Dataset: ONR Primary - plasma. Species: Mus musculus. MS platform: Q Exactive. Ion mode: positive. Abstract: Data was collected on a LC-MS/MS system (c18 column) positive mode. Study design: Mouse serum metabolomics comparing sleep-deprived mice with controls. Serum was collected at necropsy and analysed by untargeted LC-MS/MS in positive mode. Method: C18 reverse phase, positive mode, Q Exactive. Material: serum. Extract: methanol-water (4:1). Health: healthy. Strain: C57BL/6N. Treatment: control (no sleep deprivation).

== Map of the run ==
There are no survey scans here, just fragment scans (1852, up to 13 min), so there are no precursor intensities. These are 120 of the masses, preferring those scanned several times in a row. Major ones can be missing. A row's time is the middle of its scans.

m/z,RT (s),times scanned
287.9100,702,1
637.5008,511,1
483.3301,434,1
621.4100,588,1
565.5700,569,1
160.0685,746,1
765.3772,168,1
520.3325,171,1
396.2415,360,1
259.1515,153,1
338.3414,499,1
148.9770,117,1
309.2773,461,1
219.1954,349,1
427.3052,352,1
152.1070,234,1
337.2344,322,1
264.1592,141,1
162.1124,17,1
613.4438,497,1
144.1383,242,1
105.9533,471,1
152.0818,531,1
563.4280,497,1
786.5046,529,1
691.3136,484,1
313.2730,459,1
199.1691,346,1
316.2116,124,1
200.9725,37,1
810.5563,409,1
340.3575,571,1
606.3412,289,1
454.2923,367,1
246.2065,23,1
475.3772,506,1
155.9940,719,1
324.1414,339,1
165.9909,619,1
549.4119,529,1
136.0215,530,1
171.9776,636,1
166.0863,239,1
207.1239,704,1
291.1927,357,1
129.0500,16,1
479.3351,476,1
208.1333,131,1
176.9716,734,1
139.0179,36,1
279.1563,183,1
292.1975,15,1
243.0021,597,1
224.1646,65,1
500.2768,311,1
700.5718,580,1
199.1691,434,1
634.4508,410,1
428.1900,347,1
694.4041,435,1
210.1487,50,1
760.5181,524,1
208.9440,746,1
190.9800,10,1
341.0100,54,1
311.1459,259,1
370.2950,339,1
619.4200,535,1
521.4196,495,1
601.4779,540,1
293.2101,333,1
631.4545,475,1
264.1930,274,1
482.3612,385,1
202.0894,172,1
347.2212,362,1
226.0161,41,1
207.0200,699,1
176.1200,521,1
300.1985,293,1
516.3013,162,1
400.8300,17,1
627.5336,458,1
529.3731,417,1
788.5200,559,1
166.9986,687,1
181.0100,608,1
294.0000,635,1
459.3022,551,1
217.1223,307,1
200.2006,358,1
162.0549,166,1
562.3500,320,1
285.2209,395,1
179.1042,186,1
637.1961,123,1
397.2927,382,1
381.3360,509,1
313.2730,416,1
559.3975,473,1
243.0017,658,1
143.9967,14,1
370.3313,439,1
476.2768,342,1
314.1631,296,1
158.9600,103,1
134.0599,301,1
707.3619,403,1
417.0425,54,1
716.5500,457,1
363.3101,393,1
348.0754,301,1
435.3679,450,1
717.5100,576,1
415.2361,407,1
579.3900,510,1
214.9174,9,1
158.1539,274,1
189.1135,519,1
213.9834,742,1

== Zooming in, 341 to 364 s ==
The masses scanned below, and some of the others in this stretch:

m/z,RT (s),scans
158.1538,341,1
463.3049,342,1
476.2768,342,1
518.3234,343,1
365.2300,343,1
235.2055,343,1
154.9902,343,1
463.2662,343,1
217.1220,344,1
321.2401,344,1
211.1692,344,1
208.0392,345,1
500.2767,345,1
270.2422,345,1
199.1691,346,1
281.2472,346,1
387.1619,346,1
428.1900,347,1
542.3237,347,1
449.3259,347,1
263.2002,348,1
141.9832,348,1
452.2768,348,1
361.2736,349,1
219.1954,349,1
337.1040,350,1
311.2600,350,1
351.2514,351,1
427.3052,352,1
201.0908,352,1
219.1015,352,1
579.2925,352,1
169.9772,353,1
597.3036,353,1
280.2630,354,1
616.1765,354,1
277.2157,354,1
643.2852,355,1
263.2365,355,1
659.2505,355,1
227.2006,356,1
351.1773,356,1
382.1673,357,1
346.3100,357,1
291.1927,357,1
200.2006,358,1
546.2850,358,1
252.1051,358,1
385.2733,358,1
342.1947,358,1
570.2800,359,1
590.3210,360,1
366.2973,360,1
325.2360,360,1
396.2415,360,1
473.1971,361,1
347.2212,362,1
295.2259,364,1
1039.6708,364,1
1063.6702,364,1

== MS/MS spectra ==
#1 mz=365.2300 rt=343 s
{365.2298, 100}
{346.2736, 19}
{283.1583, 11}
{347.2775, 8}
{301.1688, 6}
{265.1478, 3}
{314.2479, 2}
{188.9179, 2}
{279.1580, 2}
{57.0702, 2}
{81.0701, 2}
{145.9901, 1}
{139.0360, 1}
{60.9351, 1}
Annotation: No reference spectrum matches. No formula scored well. Fragments with one fitting formula: 81.0701 C6H9+, 57.0702 C4H9+.

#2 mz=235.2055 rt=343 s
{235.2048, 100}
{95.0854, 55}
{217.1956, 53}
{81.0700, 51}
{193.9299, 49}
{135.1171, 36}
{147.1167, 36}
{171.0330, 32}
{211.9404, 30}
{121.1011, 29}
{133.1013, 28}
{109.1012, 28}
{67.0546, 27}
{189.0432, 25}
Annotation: Ion formula C16H27O+; adduct and structure open.
Annotated peaks:
  m/z 67.0546 C5H7+
  m/z 81.0700 C6H9+
  m/z 95.0854 C7H11+
  m/z 109.1012 C8H13+
  m/z 121.1011 C9H13+
  m/z 133.1013 C10H13+
  m/z 135.1171 C10H15+
  m/z 147.1167 C11H15+ (loss of C5H12O)
  m/z 217.1956 C16H25+ (loss of H2O)
  m/z 235.2048 C16H27O+ precursor

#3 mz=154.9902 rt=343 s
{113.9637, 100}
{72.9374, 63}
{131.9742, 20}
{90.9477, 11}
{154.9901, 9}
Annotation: Likely inorganic or metal-containing ion.

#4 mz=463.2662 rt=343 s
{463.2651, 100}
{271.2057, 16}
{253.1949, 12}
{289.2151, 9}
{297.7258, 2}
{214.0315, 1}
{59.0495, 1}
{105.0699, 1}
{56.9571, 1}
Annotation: Best ion formula, uncertain: C22H35N6O5+. This scan alone may not settle the call.
Annotated peaks:
  m/z 59.0495 C3H7O+
  m/z 105.0699 C8H9+
  m/z 289.2151 C17H27N3O+•
  m/z 463.2651 C22H35N6O5+ precursor
Possible structures for C22H31N5O5 [M+NH4]+ (probability):
  Admilparant, CCCN(C)C(=O)OCc1c(-c2ccc(OC3CCCC(C(=O)O)C3)c(C)n2)nnn1C, p=0.33
  none of these, p=0.67

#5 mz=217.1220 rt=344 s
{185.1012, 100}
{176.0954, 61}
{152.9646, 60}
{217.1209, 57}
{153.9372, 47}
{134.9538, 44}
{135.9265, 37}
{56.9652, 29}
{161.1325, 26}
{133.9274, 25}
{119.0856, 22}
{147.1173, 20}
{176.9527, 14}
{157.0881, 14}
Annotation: Best ion formula, uncertain: C14H17O2+. This ion alone may not settle the call. Some main peaks are unassigned, so the spectrum may be mixed.

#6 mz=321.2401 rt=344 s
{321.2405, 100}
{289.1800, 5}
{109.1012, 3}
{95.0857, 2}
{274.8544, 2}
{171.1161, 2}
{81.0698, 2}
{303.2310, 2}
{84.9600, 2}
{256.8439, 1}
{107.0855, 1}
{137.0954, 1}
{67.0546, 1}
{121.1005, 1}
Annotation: Best ion formula, uncertain: C18H34NaO3+. This scan alone may not settle the call.
Annotated peaks:
  m/z 67.0546 C5H7+
  m/z 81.0698 C6H9+
  m/z 95.0857 C7H11+
  m/z 107.0855 C8H11+
  m/z 109.1012 C8H13+
  m/z 121.1005 C9H13+
  m/z 137.0954 C9H13O+
  m/z 321.2405 C18H34NaO3+ precursor
Possible structures for C18H34O3 [M+Na]+ (probability):
  FA 18:1+1O, CCCCCCCCC1OC1CCCCCCCC(=O)O, p=0.29
  none of these, p=0.71

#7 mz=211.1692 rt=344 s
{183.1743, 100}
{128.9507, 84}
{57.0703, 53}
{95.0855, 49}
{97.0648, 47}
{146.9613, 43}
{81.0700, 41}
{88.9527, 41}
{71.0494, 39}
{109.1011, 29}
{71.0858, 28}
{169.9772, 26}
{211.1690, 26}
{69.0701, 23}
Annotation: Best ion formula, uncertain: C13H23O2+.
Annotated peaks:
  m/z 57.0703 C4H9+
  m/z 69.0701 C5H9+
  m/z 71.0494 C4H7O+
  m/z 71.0858 C5H11+
  m/z 81.0700 C6H9+
  m/z 95.0855 C7H11+
  m/z 97.0648 C6H9O+
  m/z 109.1011 C8H13+
  m/z 183.1743 C12H23O+ (loss of CO)
  m/z 211.1690 C13H23O2+ precursor

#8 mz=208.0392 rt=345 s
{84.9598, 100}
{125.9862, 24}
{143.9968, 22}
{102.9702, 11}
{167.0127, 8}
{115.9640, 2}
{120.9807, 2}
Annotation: Probably not a sample metabolite as such: calcium adduct ion, CaC7H10N3O2+.

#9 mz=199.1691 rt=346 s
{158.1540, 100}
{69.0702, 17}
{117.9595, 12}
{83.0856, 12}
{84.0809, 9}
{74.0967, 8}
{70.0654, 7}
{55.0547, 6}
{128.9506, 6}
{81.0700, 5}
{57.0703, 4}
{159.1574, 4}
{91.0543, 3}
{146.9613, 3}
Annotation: Likely formula C12H22O2 ([M+H]+, ion C12H23O2+). Some main peaks are unassigned, so the spectrum may be mixed.

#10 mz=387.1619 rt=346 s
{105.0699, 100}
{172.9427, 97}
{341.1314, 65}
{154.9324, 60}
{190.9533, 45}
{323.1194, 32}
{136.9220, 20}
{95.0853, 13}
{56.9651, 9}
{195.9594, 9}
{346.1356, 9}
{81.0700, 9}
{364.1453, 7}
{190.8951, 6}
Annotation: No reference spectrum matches. No formula scored well. Fragments with one fitting formula: 105.0699 C8H9+, 95.0853 C7H11+, 81.0700 C6H9+.

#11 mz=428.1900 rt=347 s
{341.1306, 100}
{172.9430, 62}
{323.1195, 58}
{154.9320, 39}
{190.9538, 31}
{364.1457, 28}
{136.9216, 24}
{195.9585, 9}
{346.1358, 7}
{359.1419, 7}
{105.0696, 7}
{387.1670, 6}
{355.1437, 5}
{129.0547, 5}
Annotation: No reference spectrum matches. No formula scored well. Fragments with one fitting formula: 129.0547 C6H9O3+, 105.0696 C8H9+.

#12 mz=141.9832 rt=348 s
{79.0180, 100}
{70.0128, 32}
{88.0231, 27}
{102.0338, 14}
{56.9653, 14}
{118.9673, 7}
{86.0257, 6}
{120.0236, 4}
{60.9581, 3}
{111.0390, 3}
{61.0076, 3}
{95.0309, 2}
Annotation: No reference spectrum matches. No formula scored well. Fragments with one fitting formula: 79.0180 C5H3O+.

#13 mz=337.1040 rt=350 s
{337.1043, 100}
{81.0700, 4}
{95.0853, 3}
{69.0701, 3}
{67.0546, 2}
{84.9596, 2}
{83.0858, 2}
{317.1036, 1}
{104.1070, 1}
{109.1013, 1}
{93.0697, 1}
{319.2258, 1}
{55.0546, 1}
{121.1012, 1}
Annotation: Best ion formula, uncertain: C18H18NaO5+.
Annotated peaks:
  m/z 55.0546 C4H7+
  m/z 67.0546 C5H7+
  m/z 69.0701 C5H9+
  m/z 81.0700 C6H9+
  m/z 83.0858 C6H11+
  m/z 93.0697 C7H9+
  m/z 95.0853 C7H11+
  m/z 109.1013 C8H13+
  m/z 121.1012 C9H13+
  m/z 337.1043 C18H18NaO5+ precursor

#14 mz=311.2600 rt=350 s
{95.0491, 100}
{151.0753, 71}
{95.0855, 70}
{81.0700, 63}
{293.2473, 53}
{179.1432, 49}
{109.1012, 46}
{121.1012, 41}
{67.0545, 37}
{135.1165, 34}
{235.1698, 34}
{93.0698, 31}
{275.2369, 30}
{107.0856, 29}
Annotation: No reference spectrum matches. No formula scored well. Fragments with one fitting formula: 121.1012 C9H13+, 109.1012 C8H13+, 107.0856 C8H11+, 95.0855 C7H11+, 95.0491 C6H7O+, 93.0698 C7H9+, 81.0700 C6H9+, 67.0545 C5H7+.

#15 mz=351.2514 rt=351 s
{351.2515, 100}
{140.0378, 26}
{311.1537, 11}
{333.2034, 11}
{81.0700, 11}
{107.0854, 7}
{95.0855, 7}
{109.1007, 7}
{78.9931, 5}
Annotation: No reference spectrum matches. No formula scored well. Fragments with one fitting formula: 109.1007 C8H13+, 107.0854 C8H11+, 95.0855 C7H11+, 81.0700 C6H9+.

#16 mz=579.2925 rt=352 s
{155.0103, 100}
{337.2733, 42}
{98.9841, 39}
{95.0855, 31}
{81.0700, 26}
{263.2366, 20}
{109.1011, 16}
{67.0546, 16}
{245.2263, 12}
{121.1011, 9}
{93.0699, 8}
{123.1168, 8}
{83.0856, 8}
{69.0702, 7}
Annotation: Best ion formula, uncertain: C27H48O11P+.
Annotated peaks:
  m/z 67.0546 C5H7+
  m/z 69.0702 C5H9+
  m/z 81.0700 C6H9+
  m/z 83.0856 C6H11+
  m/z 93.0699 C7H9+
  m/z 95.0855 C7H11+
  m/z 98.9841 H4O4P+
  m/z 109.1011 C8H13+
  m/z 121.1011 C9H13+
  m/z 123.1168 C9H15+
  m/z 155.0103 C3H8O5P+
  m/z 245.2263 C18H29+
  m/z 263.2366 C18H31O+
  m/z 337.2733 C21H37O3+

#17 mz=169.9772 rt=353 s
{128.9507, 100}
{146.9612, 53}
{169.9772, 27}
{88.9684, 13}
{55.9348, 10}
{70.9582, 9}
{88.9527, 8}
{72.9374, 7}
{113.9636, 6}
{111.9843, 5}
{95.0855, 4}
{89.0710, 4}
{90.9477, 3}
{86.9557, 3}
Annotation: Likely inorganic or metal-containing ion.

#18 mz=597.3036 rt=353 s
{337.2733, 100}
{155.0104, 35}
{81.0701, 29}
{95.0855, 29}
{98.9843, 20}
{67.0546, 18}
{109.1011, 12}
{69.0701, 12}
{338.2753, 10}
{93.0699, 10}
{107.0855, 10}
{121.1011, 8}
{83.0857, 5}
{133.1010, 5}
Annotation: Tentatively the lipid LPI 18:2 (C27H49O12P, [M+H]+).
Annotated peaks:
  m/z 67.0546 C5H7+
  m/z 69.0701 C5H9+
  m/z 81.0701 C6H9+
  m/z 83.0857 C6H11+
  m/z 93.0699 C7H9+
  m/z 95.0855 C7H11+
  m/z 98.9843 H4O4P+
  m/z 107.0855 C8H11+
  m/z 109.1011 C8H13+
  m/z 121.1011 C9H13+
  m/z 133.1010 C10H13+
  m/z 155.0104 C3H8O5P+
  m/z 337.2733 C21H37O3+

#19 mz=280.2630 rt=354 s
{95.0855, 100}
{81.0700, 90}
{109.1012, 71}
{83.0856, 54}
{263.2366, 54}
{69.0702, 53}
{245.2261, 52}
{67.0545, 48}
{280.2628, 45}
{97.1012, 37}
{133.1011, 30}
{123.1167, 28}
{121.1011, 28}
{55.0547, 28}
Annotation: Ion formula C18H34NO+; adduct and structure open.
Annotated peaks:
  m/z 55.0547 C4H7+
  m/z 67.0545 C5H7+
  m/z 69.0702 C5H9+
  m/z 81.0700 C6H9+
  m/z 83.0856 C6H11+
  m/z 95.0855 C7H11+
  m/z 97.1012 C7H13+
  m/z 109.1012 C8H13+
  m/z 121.1011 C9H13+
  m/z 123.1167 C9H15+
  m/z 133.1011 C10H13+
  m/z 245.2261 C18H29+ (loss of H2O + NH3)
  m/z 263.2366 C18H31O+ (loss of NH3)
  m/z 280.2628 C18H34NO+ precursor

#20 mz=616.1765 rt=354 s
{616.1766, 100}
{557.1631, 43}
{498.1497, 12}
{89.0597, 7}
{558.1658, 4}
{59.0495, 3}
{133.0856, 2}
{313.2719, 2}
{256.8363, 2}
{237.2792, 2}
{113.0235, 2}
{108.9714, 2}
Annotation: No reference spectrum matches. No formula scored well. Fragments with one fitting formula: 133.0856 C6H13O3+, 89.0597 C4H9O2+, 59.0495 C3H7O+.

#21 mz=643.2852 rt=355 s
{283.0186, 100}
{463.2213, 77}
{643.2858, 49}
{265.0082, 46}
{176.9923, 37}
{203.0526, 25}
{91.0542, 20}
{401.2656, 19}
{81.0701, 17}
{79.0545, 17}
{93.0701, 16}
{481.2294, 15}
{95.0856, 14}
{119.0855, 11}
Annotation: Tentatively the lipid LPI 20:4 (C29H49O12P, [M+Na]+).
Annotated peaks:
  m/z 79.0545 C6H7+
  m/z 81.0701 C6H9+
  m/z 91.0542 C7H7+
  m/z 93.0701 C7H9+
  m/z 95.0856 C7H11+
  m/z 119.0855 C9H11+
  m/z 176.9923 C3H7NaO5P+
  m/z 203.0526 C6H12NaO6+
  m/z 265.0082 C6H11NaO8P+
  m/z 283.0186 C6H13NaO9P+
  m/z 463.2213 C23H37NaO6P+
  m/z 643.2858 C29H49NaO12P+ precursor

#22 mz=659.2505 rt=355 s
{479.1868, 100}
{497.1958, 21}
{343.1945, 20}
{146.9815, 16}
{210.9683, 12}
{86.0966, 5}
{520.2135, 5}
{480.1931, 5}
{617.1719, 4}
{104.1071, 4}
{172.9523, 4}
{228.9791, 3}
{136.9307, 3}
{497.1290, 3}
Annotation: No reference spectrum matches. No formula scored well. Losses from the precursor: C6H12O6 to 479.1868. Fragments with one fitting formula: 86.0966 C5H12N+.

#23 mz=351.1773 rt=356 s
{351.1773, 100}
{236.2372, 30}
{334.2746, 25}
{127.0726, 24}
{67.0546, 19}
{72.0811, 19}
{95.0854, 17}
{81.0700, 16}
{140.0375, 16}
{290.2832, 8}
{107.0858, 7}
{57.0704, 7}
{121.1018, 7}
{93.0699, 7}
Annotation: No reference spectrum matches. No formula scored well. Fragments with one fitting formula: 107.0858 C8H11+, 95.0854 C7H11+, 93.0699 C7H9+, 81.0700 C6H9+, 72.0811 C4H10N+, 67.0546 C5H7+, 57.0704 C4H9+.

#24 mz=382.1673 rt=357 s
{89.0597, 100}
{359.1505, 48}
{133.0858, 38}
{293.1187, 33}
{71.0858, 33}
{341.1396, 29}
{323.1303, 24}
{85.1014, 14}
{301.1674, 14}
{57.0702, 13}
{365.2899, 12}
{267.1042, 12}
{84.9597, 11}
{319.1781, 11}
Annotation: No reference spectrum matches. No formula scored well. Fragments with one fitting formula: 133.0858 C6H13O3+, 89.0597 C4H9O2+, 85.1014 C6H13+, 71.0858 C5H11+, 57.0702 C4H9+.

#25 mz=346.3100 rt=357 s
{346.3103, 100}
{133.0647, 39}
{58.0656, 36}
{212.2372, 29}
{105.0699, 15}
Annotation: Likely formula C23H40NO ([M]+, ion C23H40NO+). Likely class: Benzene and substituted derivatives.
Annotated peaks:
  m/z 58.0656 C3H8N+
  m/z 105.0699 C8H9+
  m/z 133.0647 C9H9O+
  m/z 212.2372 C14H30N+
  m/z 346.3103 C23H40NO+ precursor
Possible structures for C23H40NO [M]+ (probability):
  CCCCCCCCCCCC[N+](C)(C)Cc1ccc(C(C)=O)cc1 (in silico), p=0.20
  dodecyl-dimethyl-[(2R)-1-oxo-1-phenylpropan-2-yl]azanium, CCCCCCCCCCCC[N+](C)(C)C(C)C(=O)c1ccccc1, p=0.03
  none of these, p=0.77

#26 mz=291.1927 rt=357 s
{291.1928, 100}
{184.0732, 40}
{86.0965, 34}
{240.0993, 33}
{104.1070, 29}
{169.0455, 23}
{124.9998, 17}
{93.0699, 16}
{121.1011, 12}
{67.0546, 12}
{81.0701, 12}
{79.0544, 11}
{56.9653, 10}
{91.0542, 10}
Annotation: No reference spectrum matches. No formula scored well. Fragments with one fitting formula: 121.1011 C9H13+, 104.1070 C5H14NO+, 93.0699 C7H9+, 91.0542 C7H7+, 86.0965 C5H12N+, 81.0701 C6H9+, 79.0544 C6H7+, 67.0546 C5H7+.

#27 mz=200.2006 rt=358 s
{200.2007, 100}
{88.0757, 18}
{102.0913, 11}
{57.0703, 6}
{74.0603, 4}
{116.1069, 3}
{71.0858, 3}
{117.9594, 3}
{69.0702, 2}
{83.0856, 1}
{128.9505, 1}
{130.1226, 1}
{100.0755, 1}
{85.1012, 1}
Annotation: [M+H]+ of C12H25NO; probably Dodecanamide, CCCCCCCCCCCC(N)=O or a near isomer.
Annotated peaks:
  m/z 57.0703 C4H9+
  m/z 69.0702 C5H9+
  m/z 71.0858 C5H11+
  m/z 74.0603 C3H8NO+
  m/z 83.0856 C6H11+
  m/z 85.1012 C6H13+
  m/z 88.0757 C4H10NO+
  m/z 100.0755 C5H10NO+
  m/z 102.0913 C5H12NO+ (loss of C7H14)
  m/z 116.1069 C6H14NO+ (loss of C6H12)
  m/z 130.1226 C7H16NO+ (loss of C5H10)
  m/z 200.2007 C12H26NO+ precursor

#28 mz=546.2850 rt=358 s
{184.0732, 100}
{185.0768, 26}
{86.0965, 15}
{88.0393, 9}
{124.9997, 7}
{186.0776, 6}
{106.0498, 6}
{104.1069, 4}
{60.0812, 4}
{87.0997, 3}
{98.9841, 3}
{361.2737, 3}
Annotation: Tentatively the lipid LPS 20:4 (C26H44NO9P, [M+H]+).
Annotated peaks:
  m/z 86.0965 C5H12N+
  m/z 88.0393 C3H6NO2+
  m/z 106.0498 C3H8NO3+
  m/z 124.9997 C2H6O4P+
  m/z 184.0732 C5H15NO4P+

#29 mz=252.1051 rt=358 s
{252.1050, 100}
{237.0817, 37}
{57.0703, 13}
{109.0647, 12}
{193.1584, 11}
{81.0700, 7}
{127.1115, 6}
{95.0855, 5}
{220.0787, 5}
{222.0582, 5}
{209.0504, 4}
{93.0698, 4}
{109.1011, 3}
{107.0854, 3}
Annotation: Best ion formula, uncertain: C13H18NO2S+.
Annotated peaks:
  m/z 57.0703 C4H9+
  m/z 81.0700 C6H9+
  m/z 93.0698 C7H9+
  m/z 95.0855 C7H11+
  m/z 107.0854 C8H11+
  m/z 109.0647 C7H9O+
  m/z 109.1011 C8H13+
  m/z 127.1115 C8H15O+
  m/z 209.0504 C10H11NO2S+•
  m/z 220.0787 C12H14NOS+ (loss of CH4O)
  m/z 222.0582 C11H12NO2S+ (loss of C2H6)
  m/z 237.0817 C12H15NO2S+•
  m/z 252.1050 C13H18NO2S+ precursor

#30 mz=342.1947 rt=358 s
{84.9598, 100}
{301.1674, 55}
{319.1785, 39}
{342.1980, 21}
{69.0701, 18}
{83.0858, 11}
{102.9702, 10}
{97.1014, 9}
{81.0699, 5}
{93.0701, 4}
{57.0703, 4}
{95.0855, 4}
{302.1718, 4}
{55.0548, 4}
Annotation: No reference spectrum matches. No formula scored well. Fragments with one fitting formula: 97.1014 C7H13+, 83.0858 C6H11+, 69.0701 C5H9+.

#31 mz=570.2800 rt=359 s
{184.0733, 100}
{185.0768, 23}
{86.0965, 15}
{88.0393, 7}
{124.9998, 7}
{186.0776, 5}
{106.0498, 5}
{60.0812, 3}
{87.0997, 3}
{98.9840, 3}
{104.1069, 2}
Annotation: Tentatively the lipid LPS 22:6 (C28H44NO9P, [M+H]+). This scan alone may not settle the call.
Annotated peaks:
  m/z 86.0965 C5H12N+
  m/z 88.0393 C3H6NO2+
  m/z 106.0498 C3H8NO3+
  m/z 124.9998 C2H6O4P+
  m/z 184.0733 C5H15NO4P+

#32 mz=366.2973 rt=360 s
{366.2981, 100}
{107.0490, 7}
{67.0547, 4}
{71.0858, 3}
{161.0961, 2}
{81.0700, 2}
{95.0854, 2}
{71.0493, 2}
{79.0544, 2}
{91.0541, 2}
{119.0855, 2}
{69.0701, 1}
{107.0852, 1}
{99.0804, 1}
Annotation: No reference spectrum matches. No formula scored well. Fragments with one fitting formula: 119.0855 C9H11+, 107.0852 C8H11+, 107.0490 C7H7O+, 99.0804 C6H11O+, 95.0854 C7H11+, 91.0541 C7H7+, 81.0700 C6H9+, 79.0544 C6H7+, 71.0858 C5H11+, 71.0493 C4H7O+, 69.0701 C5H9+, 67.0547 C5H7+.

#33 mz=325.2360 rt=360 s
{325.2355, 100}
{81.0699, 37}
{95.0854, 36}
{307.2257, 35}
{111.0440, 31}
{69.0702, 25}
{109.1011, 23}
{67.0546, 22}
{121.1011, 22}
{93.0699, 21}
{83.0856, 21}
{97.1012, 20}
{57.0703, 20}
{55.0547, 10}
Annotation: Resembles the [M+H-H2O]+ spectrum of FA 18:1;O2 (m/z 297.2424); the precursor differs by +CO. That gives C19H33O4+. Treat the relationship as a lead only.
Annotated peaks:
  m/z 55.0547 C4H7+
  m/z 57.0703 C4H9+
  m/z 67.0546 C5H7+
  m/z 69.0702 C5H9+
  m/z 81.0699 C6H9+
  m/z 83.0856 C6H11+
  m/z 93.0699 C7H9+
  m/z 95.0854 C7H11+
  m/z 97.1012 C7H13+
  m/z 109.1011 C8H13+
  m/z 111.0440 C6H7O2+
  m/z 121.1011 C9H13+
  m/z 307.2257 C19H31O3+ (loss of H2O)
  m/z 325.2355 C19H33O4+ precursor

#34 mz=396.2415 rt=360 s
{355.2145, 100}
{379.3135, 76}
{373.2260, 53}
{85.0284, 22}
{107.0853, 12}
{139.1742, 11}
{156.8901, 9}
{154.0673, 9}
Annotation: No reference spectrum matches. No formula scored well. Fragments with one fitting formula: 107.0853 C8H11+, 85.0284 C4H5O2+.

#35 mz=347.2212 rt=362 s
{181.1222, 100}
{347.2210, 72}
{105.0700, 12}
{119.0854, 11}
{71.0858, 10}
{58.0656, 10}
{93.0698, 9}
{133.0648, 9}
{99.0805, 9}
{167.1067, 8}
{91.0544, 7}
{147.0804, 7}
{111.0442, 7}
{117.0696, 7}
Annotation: Ion formula C21H31O4+; adduct and structure open.
Annotated peaks:
  m/z 71.0858 C5H11+
  m/z 91.0544 C7H7+
  m/z 93.0698 C7H9+
  m/z 99.0805 C6H11O+
  m/z 105.0700 C8H9+
  m/z 111.0442 C6H7O2+
  m/z 117.0696 C9H9+
  m/z 119.0854 C9H11+
  m/z 133.0648 C9H9O+
  m/z 147.0804 C10H11O+
  m/z 167.1067 C10H15O2+
  m/z 181.1222 C11H17O2+
  m/z 347.2210 C21H31O4+ precursor

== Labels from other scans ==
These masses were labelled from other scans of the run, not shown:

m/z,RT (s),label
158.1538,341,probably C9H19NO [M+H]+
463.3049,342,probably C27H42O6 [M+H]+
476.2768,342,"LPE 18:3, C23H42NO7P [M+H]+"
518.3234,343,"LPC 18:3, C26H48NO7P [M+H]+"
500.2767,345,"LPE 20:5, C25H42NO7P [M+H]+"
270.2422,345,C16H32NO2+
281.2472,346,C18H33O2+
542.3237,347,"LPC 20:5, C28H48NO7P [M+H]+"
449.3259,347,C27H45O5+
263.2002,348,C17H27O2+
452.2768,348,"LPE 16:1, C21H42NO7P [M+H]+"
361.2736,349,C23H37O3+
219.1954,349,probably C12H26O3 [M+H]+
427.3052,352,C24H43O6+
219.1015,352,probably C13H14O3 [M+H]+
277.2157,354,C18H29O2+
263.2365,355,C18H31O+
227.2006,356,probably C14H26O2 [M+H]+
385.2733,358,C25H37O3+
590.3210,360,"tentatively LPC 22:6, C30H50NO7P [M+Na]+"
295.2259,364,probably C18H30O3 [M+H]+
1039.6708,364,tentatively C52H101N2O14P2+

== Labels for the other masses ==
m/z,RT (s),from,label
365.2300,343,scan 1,unknown
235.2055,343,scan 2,C16H27O+
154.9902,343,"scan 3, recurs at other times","probably an inorganic or metal-containing ion (perhaps background, or a peak's tail)"
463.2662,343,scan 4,tentatively C22H35N6O5+
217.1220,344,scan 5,tentatively C14H17O2+ (the spectrum may be mixed)
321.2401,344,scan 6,tentatively C18H34NaO3+
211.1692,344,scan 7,tentatively C13H23O2+
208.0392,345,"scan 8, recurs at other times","probably a calcium adduct ion (perhaps background, or a peak's tail)"
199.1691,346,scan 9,probably C12H22O2 [M+H]+ (the spectrum may be mixed)
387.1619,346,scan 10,unknown
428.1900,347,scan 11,unknown
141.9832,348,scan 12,unknown
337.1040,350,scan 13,tentatively C18H18NaO5+
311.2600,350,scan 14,unknown
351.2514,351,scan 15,unknown
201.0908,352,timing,probably [M+H-H2O]+ of the molecule that gives 219.1015 (C13H14O3)
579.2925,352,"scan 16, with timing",probably [M+H-H2O]+ of the molecule that gives 597.3036 (tentatively LPI 18:2)
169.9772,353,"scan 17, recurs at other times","probably an inorganic or metal-containing ion (perhaps background, or a peak's tail)"
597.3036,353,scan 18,"tentatively LPI 18:2, C27H49O12P [M+H]+"
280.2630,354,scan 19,C18H34NO+
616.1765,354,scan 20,unknown
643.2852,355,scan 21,"tentatively LPI 20:4, C29H49O12P [M+Na]+"
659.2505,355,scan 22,unknown
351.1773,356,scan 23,unknown
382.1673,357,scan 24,unknown
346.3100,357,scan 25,probably C23H40NO [M]+
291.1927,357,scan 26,unknown
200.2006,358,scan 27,"likely Dodecanamide or an isomer, C12H25NO [M+H]+, usually a lab contaminant"
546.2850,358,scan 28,"tentatively LPS 20:4, C26H44NO9P [M+H]+"
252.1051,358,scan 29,tentatively C13H18NO2S+
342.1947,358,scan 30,unknown
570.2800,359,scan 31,"tentatively LPS 22:6, C28H44NO9P [M+H]+"
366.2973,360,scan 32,unknown
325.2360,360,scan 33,C19H33O4+
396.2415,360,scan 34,unknown
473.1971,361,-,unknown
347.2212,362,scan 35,C21H31O4+
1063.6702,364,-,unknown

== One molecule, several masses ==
- At 352 s, 2 masses probably come from one molecule, C13H14O3: 219.1015 [M+H]+ and 201.0908 [M+H-H2O]+.
- At 353 s, 2 masses probably come from one molecule, tentatively LPI 18:2 (C27H49O12P): 597.3036 [M+H]+ and 579.2925 [M+H-H2O]+.